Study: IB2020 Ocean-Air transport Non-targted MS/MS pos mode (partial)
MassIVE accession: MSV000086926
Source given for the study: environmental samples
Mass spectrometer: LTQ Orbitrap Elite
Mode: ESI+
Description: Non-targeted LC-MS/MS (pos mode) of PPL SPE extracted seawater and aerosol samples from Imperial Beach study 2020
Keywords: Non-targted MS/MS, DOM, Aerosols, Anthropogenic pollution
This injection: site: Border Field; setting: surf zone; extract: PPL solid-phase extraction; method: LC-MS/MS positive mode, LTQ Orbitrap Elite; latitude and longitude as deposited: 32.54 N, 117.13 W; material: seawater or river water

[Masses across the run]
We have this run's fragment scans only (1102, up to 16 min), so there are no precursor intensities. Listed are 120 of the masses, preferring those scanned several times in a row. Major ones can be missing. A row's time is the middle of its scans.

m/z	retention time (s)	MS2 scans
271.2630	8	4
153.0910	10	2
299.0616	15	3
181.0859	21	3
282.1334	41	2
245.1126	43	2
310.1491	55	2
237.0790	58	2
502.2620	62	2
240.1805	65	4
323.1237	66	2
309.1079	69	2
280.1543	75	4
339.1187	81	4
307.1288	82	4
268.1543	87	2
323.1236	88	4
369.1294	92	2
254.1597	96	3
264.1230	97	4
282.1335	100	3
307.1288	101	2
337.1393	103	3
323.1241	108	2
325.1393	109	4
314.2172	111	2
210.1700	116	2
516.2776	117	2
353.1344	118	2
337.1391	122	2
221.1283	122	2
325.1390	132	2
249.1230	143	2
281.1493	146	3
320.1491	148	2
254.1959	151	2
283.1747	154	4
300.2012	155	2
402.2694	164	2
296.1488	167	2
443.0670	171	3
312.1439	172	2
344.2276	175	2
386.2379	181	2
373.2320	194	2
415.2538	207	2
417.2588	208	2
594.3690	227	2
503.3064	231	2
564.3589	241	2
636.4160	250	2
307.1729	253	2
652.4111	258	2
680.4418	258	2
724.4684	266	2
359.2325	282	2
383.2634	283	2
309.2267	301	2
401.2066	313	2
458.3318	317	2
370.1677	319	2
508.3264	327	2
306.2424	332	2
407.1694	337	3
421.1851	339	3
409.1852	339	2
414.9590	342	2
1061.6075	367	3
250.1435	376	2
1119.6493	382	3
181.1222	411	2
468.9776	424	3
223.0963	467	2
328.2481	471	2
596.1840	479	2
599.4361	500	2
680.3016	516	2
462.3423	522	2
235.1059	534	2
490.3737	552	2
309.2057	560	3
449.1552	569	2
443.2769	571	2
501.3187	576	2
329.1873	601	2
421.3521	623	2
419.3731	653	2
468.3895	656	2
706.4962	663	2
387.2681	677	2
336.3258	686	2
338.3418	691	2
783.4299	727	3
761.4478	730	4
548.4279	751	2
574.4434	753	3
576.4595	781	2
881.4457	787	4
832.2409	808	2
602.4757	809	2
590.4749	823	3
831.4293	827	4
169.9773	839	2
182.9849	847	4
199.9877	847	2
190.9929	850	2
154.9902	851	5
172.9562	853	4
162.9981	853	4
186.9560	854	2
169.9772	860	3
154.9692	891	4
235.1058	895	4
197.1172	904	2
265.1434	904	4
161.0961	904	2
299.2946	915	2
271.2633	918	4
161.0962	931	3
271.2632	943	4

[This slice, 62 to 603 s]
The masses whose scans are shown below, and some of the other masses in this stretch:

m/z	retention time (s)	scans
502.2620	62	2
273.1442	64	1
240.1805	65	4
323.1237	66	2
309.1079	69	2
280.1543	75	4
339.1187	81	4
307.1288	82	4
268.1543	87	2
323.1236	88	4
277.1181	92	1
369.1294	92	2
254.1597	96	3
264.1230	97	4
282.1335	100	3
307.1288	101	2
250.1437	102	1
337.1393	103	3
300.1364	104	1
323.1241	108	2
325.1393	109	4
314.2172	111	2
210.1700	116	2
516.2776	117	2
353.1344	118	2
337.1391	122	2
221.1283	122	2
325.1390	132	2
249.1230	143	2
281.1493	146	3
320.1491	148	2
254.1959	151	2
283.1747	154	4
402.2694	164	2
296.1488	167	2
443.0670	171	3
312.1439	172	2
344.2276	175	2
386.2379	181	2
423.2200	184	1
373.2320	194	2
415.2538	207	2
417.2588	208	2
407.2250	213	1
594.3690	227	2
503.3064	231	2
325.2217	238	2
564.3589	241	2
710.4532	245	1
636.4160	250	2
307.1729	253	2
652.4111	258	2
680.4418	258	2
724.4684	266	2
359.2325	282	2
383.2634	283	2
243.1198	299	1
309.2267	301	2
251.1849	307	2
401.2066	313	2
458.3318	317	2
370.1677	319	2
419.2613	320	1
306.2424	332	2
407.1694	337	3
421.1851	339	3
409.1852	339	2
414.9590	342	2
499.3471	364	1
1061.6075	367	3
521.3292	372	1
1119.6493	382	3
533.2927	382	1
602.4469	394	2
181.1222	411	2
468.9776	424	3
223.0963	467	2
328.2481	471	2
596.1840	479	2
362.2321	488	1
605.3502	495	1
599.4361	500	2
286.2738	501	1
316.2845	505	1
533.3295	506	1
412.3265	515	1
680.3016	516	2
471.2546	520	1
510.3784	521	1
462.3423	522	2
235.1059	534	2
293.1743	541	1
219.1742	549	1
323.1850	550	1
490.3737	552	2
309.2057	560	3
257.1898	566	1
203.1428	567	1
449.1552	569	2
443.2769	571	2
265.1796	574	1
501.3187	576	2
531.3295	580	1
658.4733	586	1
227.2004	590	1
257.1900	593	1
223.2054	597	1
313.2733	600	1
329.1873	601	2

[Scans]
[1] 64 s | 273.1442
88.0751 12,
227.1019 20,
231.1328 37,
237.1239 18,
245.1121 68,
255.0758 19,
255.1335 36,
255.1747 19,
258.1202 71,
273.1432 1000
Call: Best ion formula, uncertain: C12H21N2O5+. This ion alone may not settle the call.
Peak assignments: 88.0751 C4H10NO+; 227.1019 C10H15N2O4+; 231.1328 C10H19N2O4+; 245.1121 C10H17N2O5+; 255.1335 C12H19N2O4+; 258.1202 C11H18N2O5+•; 273.1432 C12H21N2O5+ precursor

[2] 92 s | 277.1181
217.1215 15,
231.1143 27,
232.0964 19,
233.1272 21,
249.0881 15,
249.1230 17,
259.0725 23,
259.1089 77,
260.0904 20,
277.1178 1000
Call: The ion is C14H17N2O4+.

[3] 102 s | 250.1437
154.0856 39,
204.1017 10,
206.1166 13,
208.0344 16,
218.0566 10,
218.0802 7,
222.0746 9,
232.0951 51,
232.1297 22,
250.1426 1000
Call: The ion is C14H20NO3+. A better scan would help confirm this.

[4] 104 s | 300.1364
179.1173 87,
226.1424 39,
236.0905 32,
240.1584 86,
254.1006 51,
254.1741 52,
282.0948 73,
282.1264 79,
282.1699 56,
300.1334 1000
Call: Not annotated.

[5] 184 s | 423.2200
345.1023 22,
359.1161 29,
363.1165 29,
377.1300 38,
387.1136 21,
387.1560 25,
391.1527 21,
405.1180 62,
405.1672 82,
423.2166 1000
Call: No confident match or formula.

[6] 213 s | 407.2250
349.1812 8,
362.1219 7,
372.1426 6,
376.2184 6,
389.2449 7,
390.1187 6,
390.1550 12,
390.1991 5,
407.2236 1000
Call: The ion is C17H36NaO9+. This ion alone may not settle the call.

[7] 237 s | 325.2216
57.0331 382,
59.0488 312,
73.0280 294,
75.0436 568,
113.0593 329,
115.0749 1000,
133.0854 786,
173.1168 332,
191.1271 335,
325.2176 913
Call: Tentative formulas, best first: C15H33O7+, score 0.47. Low-mass fragments fit 133.0854 C6H13O3+, 115.0749 C6H11O2+, 113.0593 C6H9O2+, 75.0436 C3H7O2+, 73.0280 C3H5O2+, 59.0488 C3H7O+, 57.0331 C3H5O+. Possible markers: 133.0854 (polyethylene glycol unit).

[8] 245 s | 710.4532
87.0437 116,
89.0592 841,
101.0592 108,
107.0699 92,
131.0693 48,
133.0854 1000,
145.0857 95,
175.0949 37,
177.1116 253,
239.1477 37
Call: C31H68NO16+; most likely C31H64O16 as [M+NH4]+. No structure assigned.
Chance of each structure for C31H64O16 [M+NH4]+: 0.15 COCCOCCOCCOCCOCCOCCOCCOCCOCCOCCOCCOCCOCCOCCOCCO; 0.03 OCCOCCOCCOCCOCCOCCOCCCOCCOCCOCCOCCOCCOCCOCCOCCO (in silico); 0.03 CC(COCCOCCOCCOCCOCCOCCOCCO)OCCOCCOCCOCCOCCOCCOCCO (in silico); 0.03 OCCOCCOCCOCCOCCOCCOCCOCCCOCCOCCOCCOCCOCCOCCOCCO (in silico); 0.76 something else
Peak assignments: 87.0437 C4H7O2+; 89.0592 C4H9O2+; 101.0592 C5H9O2+; 107.0699 C4H11O3+; 131.0693 C6H11O3+; 133.0854 C6H13O3+; 145.0857 C7H13O3+; 177.1116 C8H17O4+

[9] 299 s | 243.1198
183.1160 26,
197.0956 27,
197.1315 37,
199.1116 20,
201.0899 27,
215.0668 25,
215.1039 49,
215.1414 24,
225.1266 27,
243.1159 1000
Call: No annotation.

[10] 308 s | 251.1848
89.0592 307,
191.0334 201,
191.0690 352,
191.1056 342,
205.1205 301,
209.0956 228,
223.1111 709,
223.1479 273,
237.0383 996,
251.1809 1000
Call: The ion is C12H27O5+. A better scan would help confirm this.

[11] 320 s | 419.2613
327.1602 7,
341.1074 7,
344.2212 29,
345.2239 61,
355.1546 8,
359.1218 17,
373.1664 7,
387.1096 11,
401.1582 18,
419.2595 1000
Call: The ion is C19H40NaO8+. This ion alone may not settle the call.

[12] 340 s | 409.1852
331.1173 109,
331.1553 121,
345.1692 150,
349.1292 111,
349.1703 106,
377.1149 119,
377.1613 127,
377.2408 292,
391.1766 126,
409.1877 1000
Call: Unassigned.

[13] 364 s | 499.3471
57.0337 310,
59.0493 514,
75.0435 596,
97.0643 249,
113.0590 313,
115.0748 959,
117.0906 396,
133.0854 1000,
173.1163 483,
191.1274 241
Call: C24H51O10+; most likely C24H50O10 as [M+H]+. No structure assigned.
Peak assignments: 57.0337 C3H5O+; 59.0493 C3H7O+; 75.0435 C3H7O2+; 97.0643 C6H9O+; 113.0590 C6H9O2+; 115.0748 C6H11O2+; 117.0906 C6H13O2+; 133.0854 C6H13O3+; 173.1163 C9H17O3+; 191.1274 C9H19O4+

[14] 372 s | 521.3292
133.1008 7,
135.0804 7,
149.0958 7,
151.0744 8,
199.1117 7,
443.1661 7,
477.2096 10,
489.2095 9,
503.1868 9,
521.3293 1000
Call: C24H50NaO10+; most likely C24H50O10 as [M+Na]+. No structure assigned. This ion alone may not settle the call.
Peak assignments: 133.1008 C10H13+; 135.0804 C9H11O+; 149.0958 C10H13O+; 151.0744 C9H11O2+; 199.1117 C14H15O+; 521.3293 C24H50NaO10+ precursor

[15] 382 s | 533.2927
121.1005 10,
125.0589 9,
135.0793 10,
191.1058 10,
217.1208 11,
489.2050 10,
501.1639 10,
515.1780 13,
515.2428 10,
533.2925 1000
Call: Best ion formula, uncertain: C24H46NaO11+. A better scan would help confirm this.
Peak assignments: 121.1005 C9H13+; 125.0589 C7H9O2+; 135.0793 C9H11O+; 191.1058 C12H15O2+; 217.1208 C14H17O2+; 533.2925 C24H46NaO11+ precursor

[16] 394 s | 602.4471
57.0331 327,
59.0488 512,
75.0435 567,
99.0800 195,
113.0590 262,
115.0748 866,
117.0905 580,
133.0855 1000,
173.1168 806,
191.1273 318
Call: Best ion formula, uncertain: C29H64NO11+.
Peak assignments: 57.0331 C3H5O+; 59.0488 C3H7O+; 75.0435 C3H7O2+; 99.0800 C6H11O+; 113.0590 C6H9O2+; 115.0748 C6H11O2+; 117.0905 C6H13O2+; 133.0855 C6H13O3+; 173.1168 C9H17O3+; 191.1273 C9H19O4+

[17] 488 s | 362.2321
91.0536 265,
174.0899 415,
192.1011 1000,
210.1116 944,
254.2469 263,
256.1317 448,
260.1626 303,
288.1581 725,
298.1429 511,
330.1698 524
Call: C21H32NO4+; most likely C21H31NO4 as [M+H]+. No structure assigned.
Peak assignments: 91.0536 C7H7+; 174.0899 C11H12NO+; 192.1011 C11H14NO2+; 210.1116 C11H16NO3+; 260.1626 C16H22NO2+; 288.1581 C17H22NO3+

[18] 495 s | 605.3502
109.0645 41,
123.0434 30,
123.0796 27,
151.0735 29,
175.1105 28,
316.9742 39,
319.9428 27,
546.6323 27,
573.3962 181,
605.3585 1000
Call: Low-mass fragments fit 123.0796 C8H11O+, 123.0434 C7H7O2+, 109.0645 C7H9O+.

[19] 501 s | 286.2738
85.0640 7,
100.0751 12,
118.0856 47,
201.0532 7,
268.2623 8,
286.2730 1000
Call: C17H36NO2+; most likely C17H35NO2 as [M+H]+. No structure assigned.
Chance of each structure for C17H35NO2 [M+H]+: 0.13 DDAIP, CCCCCCCCCCCCOC(=O)C(C)N(C)C; 0.87 something else
Peak assignments: 85.0640 C5H9O+; 100.0751 C5H10NO+; 118.0856 C5H12NO2+; 268.2623 C17H34NO+; 286.2730 C17H36NO2+ precursor

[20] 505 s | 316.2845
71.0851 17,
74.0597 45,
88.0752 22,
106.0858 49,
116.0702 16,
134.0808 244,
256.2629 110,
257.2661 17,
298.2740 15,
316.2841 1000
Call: C18H38NO3+; most likely C18H37NO3 as [M+H]+. No structure assigned.
Peak assignments: 71.0851 C5H11+; 74.0597 C3H8NO+; 88.0752 C4H10NO+; 106.0858 C4H12NO2+; 116.0702 C5H10NO2+; 134.0808 C5H12NO3+; 256.2629 C16H34NO+; 316.2841 C18H38NO3+ precursor

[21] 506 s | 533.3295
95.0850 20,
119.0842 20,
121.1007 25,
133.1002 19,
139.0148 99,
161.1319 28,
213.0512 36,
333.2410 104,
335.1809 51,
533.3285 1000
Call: Best ion formula, uncertain: C25H50NaO10+. This ion alone may not settle the call.
Peak assignments: 95.0850 C7H11+; 119.0842 C9H11+; 121.1007 C9H13+; 133.1002 C10H13+; 161.1319 C12H17+; 533.3285 C25H50NaO10+ precursor

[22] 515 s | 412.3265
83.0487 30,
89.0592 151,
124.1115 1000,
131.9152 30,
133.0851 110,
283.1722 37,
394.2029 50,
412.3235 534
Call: The ion is C20H46NO7+. A better scan would help confirm this.
Peak assignments: 89.0592 C4H9O2+; 133.0851 C6H13O3+; 412.3235 C20H46NO7+ precursor

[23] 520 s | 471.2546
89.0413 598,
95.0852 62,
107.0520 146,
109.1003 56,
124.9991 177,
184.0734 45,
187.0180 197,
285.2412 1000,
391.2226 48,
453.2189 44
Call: Best ion formula, uncertain: C21H44O7PS+.
Peak assignments: 89.0413 C4H9S+; 95.0852 C7H11+; 107.0520 C4H11OS+; 109.1003 C8H13+; 124.9991 C2H6O4P+; 285.2412 C17H33O3+; 391.2226 C19H36O6P+

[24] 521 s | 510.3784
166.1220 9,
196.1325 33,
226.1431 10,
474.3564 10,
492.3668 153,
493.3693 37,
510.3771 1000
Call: The ion is C29H52NO6+.
Chance of each structure for C29H51NO6 [M+H]+: 0.11 CCCCCCCCCCCCCCCCCC1(C)OC(=O)C(CN2C(=O)CCC2C(=O)OC)C1O; 0.07 CCCCCCCC(O)CCCCCCC(C(=O)O)C(O)CCC1(O)CC(CC2=CCN=C2)CC1O; 0.82 something else
Peak assignments: 166.1220 C10H16NO+; 196.1325 C11H18NO2+; 226.1431 C12H20NO3+; 474.3564 C29H48NO4+; 492.3668 C29H50NO5+; 510.3771 C29H52NO6+ precursor

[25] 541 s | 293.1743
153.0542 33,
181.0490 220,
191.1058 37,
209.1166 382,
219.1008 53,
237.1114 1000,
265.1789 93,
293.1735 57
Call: C17H25O4+; most likely C17H24O4 as [M+H]+. No structure assigned.
Peak assignments: 181.0490 C9H9O4+; 209.1166 C12H17O3+; 219.1008 C13H15O3+; 237.1114 C13H17O4+; 265.1789 C16H25O3+; 293.1735 C17H25O4+ precursor

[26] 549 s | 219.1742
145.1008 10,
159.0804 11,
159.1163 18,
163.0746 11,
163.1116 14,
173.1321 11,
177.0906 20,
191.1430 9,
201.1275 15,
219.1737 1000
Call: The ion is C15H23O+.
Peak assignments: 145.1008 C11H13+; 159.1163 C12H15+; 163.1116 C11H15O+; 173.1321 C13H17+; 191.1430 C13H19O+; 219.1737 C15H23O+ precursor

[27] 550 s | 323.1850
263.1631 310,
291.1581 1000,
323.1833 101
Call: C18H27O5+; most likely C18H26O5 as [M+H]+. No structure assigned.
Peak assignments: 263.1631 C16H23O3+; 291.1581 C17H23O4+; 323.1833 C18H27O5+ precursor

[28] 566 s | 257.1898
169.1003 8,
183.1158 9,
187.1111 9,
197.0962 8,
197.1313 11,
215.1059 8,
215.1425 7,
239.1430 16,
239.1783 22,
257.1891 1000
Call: The ion is C18H25O+.
Peak assignments: 169.1003 C13H13+; 183.1158 C14H15+; 187.1111 C13H15O+; 197.1313 C15H17+; 215.1425 C15H19O+; 239.1783 C18H23+; 257.1891 C18H25O+ precursor

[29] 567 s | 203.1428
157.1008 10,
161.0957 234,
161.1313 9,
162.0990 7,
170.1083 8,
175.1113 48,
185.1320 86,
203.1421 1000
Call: The ion is C14H19O+.
Peak assignments: 157.1008 C12H13+; 161.0957 C11H13O+; 175.1113 C12H15O+; 185.1320 C14H17+; 203.1421 C14H19O+ precursor

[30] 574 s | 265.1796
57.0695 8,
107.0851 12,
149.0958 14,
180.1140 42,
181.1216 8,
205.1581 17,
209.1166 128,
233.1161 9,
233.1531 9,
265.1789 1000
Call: The ion is C16H25O3+.
Peak assignments: 57.0695 C4H9+; 107.0851 C8H11+; 149.0958 C10H13O+; 180.1140 C11H16O2+•; 181.1216 C11H17O2+; 205.1581 C14H21O+; 209.1166 C12H17O3+; 233.1531 C15H21O2+; 265.1789 C16H25O3+ precursor

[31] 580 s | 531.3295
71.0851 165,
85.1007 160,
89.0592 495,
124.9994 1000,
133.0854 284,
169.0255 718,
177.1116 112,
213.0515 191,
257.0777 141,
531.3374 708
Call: Tentative formulas, best first: C29H48NaO7+, score 0.14. Low-mass fragments fit 133.0854 C6H13O3+, 89.0592 C4H9O2+, 85.1007 C6H13+, 71.0851 C5H11+. Possible markers: 133.0854 (polyethylene glycol unit), 89.0592 (polyethylene glycol unit).

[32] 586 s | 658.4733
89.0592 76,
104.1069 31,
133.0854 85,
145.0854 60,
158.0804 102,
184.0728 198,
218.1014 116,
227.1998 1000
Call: [M+NH4]+ of C32H64O12; probably CCCCCCCCCCCC(=O)OCCOCCOCCOCCOCCOCCOCCOCCOCCOCCO or a near isomer.
Peak assignments: 89.0592 C4H9O2+; 133.0854 C6H13O3+; 145.0854 C7H13O3+; 158.0804 C7H12NO3+; 218.1014 C9H16NO5+; 227.1998 C14H27O2+

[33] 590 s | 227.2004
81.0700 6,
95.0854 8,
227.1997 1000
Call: C14H27O2+; most likely C14H26O2 as [M+H]+. No structure assigned. A better scan would help confirm this.
Peak assignments: 81.0700 C6H9+; 95.0854 C7H11+; 227.1997 C14H27O2+ precursor

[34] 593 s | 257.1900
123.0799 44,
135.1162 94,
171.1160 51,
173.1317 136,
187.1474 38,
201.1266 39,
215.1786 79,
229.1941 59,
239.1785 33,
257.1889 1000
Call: The ion is C18H25O+.
Peak assignments: 123.0799 C8H11O+; 135.1162 C10H15+; 171.1160 C13H15+; 173.1317 C13H17+; 187.1474 C14H19+; 201.1266 C14H17O+; 215.1786 C16H23+; 229.1941 C17H25+; 239.1785 C18H23+; 257.1889 C18H25O+ precursor

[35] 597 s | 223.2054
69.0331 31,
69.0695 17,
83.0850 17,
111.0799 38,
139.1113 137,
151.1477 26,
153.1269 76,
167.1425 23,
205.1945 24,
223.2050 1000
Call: C15H27O+; most likely C15H26O as [M+H]+. No structure assigned.
Peak assignments: 69.0331 C4H5O+; 69.0695 C5H9+; 83.0850 C6H11+; 111.0799 C7H11O+; 139.1113 C9H15O+; 151.1477 C11H19+; 153.1269 C10H17O+; 167.1425 C11H19O+; 205.1945 C15H25+; 223.2050 C15H27O+ precursor

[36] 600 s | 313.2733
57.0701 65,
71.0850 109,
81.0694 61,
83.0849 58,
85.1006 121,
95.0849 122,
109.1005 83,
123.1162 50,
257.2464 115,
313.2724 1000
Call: The ion is C19H37O3+. Likely class: Glycerolipids.
Peak assignments: 57.0701 C4H9+; 71.0850 C5H11+; 81.0694 C6H9+; 83.0849 C6H11+; 85.1006 C6H13+; 95.0849 C7H11+; 109.1005 C8H13+; 123.1162 C9H15+; 257.2464 C16H33O2+; 313.2724 C19H37O3+ precursor

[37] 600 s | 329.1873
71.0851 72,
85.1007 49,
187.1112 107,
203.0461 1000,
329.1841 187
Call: Tentative formulas, best first: C17H30O4P+, score 0.38; C22H26NaO+, score 0.20. Low-mass fragments fit 71.0851 C5H11+.

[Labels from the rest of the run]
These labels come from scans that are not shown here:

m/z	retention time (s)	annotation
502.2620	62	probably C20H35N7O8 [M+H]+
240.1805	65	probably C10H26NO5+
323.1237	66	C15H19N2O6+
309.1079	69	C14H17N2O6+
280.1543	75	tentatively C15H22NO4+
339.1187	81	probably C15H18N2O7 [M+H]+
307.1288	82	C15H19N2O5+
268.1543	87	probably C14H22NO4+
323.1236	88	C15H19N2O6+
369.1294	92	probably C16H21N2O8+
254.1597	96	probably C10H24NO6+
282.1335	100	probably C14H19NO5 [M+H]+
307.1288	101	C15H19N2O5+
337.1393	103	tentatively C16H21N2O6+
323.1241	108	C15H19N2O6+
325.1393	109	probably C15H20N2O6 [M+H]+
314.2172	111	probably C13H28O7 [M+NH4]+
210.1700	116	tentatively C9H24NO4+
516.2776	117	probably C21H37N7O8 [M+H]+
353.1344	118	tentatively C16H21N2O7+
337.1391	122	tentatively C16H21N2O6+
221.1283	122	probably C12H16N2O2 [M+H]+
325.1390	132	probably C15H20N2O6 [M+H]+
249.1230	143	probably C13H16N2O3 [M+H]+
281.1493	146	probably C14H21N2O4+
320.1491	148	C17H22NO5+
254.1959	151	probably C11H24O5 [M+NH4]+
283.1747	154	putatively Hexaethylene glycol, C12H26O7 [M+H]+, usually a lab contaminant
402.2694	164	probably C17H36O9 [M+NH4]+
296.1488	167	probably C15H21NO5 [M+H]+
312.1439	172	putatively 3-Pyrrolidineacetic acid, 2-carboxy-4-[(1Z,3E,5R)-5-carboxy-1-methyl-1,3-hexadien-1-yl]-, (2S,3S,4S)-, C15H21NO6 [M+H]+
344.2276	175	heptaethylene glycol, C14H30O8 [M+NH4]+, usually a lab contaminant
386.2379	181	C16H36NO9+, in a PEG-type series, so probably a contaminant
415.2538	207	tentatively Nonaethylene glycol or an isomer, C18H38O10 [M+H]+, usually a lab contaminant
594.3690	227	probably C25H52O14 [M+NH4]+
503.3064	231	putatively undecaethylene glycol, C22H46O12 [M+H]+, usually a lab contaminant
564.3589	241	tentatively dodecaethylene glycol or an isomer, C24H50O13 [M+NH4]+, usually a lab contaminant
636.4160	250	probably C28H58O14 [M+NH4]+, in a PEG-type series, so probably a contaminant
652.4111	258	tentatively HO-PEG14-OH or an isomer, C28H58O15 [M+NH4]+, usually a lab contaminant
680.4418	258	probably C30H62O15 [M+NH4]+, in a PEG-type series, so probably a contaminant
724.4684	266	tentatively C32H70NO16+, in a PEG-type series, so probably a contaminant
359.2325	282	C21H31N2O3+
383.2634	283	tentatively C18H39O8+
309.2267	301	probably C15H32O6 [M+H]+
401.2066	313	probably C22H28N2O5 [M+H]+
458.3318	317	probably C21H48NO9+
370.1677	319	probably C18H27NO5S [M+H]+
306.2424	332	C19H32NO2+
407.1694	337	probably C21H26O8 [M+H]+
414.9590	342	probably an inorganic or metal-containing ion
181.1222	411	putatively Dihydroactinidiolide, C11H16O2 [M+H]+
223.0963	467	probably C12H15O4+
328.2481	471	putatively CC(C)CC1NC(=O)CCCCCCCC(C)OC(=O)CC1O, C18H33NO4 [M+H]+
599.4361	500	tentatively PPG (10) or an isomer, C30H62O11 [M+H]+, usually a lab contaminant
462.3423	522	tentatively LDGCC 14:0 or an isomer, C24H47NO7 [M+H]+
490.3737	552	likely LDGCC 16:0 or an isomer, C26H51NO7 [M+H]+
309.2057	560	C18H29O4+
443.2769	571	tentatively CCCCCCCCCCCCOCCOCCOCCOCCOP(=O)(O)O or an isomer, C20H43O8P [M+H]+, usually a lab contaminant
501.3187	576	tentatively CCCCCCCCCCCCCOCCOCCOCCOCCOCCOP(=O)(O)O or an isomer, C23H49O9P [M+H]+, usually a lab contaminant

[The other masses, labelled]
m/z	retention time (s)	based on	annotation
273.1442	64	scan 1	tentatively C12H21N2O5+
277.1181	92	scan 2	probably C14H17N2O4+
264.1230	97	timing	probably [M+H-H2O]+ of the molecule that gives 282.1335 (C14H19NO5)
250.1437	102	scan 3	probably C14H20NO3+
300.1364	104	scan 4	not assigned
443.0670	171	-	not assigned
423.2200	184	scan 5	not assigned
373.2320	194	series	likely an ethoxylated polymer, in a series with steps of C2H4O
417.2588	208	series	likely an ethoxylated polymer, in a series with steps of C2H4O
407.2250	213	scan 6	probably C17H36NaO9+
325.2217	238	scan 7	not assigned
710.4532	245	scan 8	probably C31H64O16 [M+NH4]+
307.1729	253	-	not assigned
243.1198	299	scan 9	not assigned
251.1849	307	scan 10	probably C12H27O5+
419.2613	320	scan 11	probably C19H40NaO8+
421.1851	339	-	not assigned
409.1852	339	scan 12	not assigned
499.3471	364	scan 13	probably C24H50O10 [M+H]+
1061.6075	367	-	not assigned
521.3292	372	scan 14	probably C24H50O10 [M+Na]+
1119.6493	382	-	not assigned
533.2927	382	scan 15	tentatively C24H46NaO11+
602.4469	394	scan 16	tentatively C29H64NO11+
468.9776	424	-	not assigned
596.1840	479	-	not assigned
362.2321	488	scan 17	probably C21H31NO4 [M+H]+
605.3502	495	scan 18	not assigned
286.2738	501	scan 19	probably C17H35NO2 [M+H]+
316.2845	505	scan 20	probably C18H37NO3 [M+H]+
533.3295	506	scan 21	tentatively C25H50NaO10+
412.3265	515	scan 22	probably C20H46NO7+
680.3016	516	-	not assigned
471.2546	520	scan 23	tentatively C21H44O7PS+
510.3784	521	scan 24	C29H52NO6+
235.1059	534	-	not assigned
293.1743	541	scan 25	probably C17H24O4 [M+H]+
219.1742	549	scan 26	C15H23O+
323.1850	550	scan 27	probably C18H26O5 [M+H]+
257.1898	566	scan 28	C18H25O+
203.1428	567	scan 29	C14H19O+
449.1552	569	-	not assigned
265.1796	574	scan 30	C16H25O3+
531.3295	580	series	likely an ethoxylated polymer, in a series with steps of C2H4O
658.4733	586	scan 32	likely CCCCCCCCCCCC(=O)OCCOCCOCCOCCOCCOCCOCCOCCOCCOCCO or an isomer, C32H64O12 [M+NH4]+, usually a lab contaminant
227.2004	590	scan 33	probably C14H26O2 [M+H]+
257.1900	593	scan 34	C18H25O+
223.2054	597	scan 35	probably C15H26O [M+H]+
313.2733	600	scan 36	C19H37O3+
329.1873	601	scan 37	not assigned

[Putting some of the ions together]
- At 100 s, 2 masses probably come from one molecule, C14H19NO5: 282.1335 [M+H]+ and 264.1230 [M+H-H2O]+.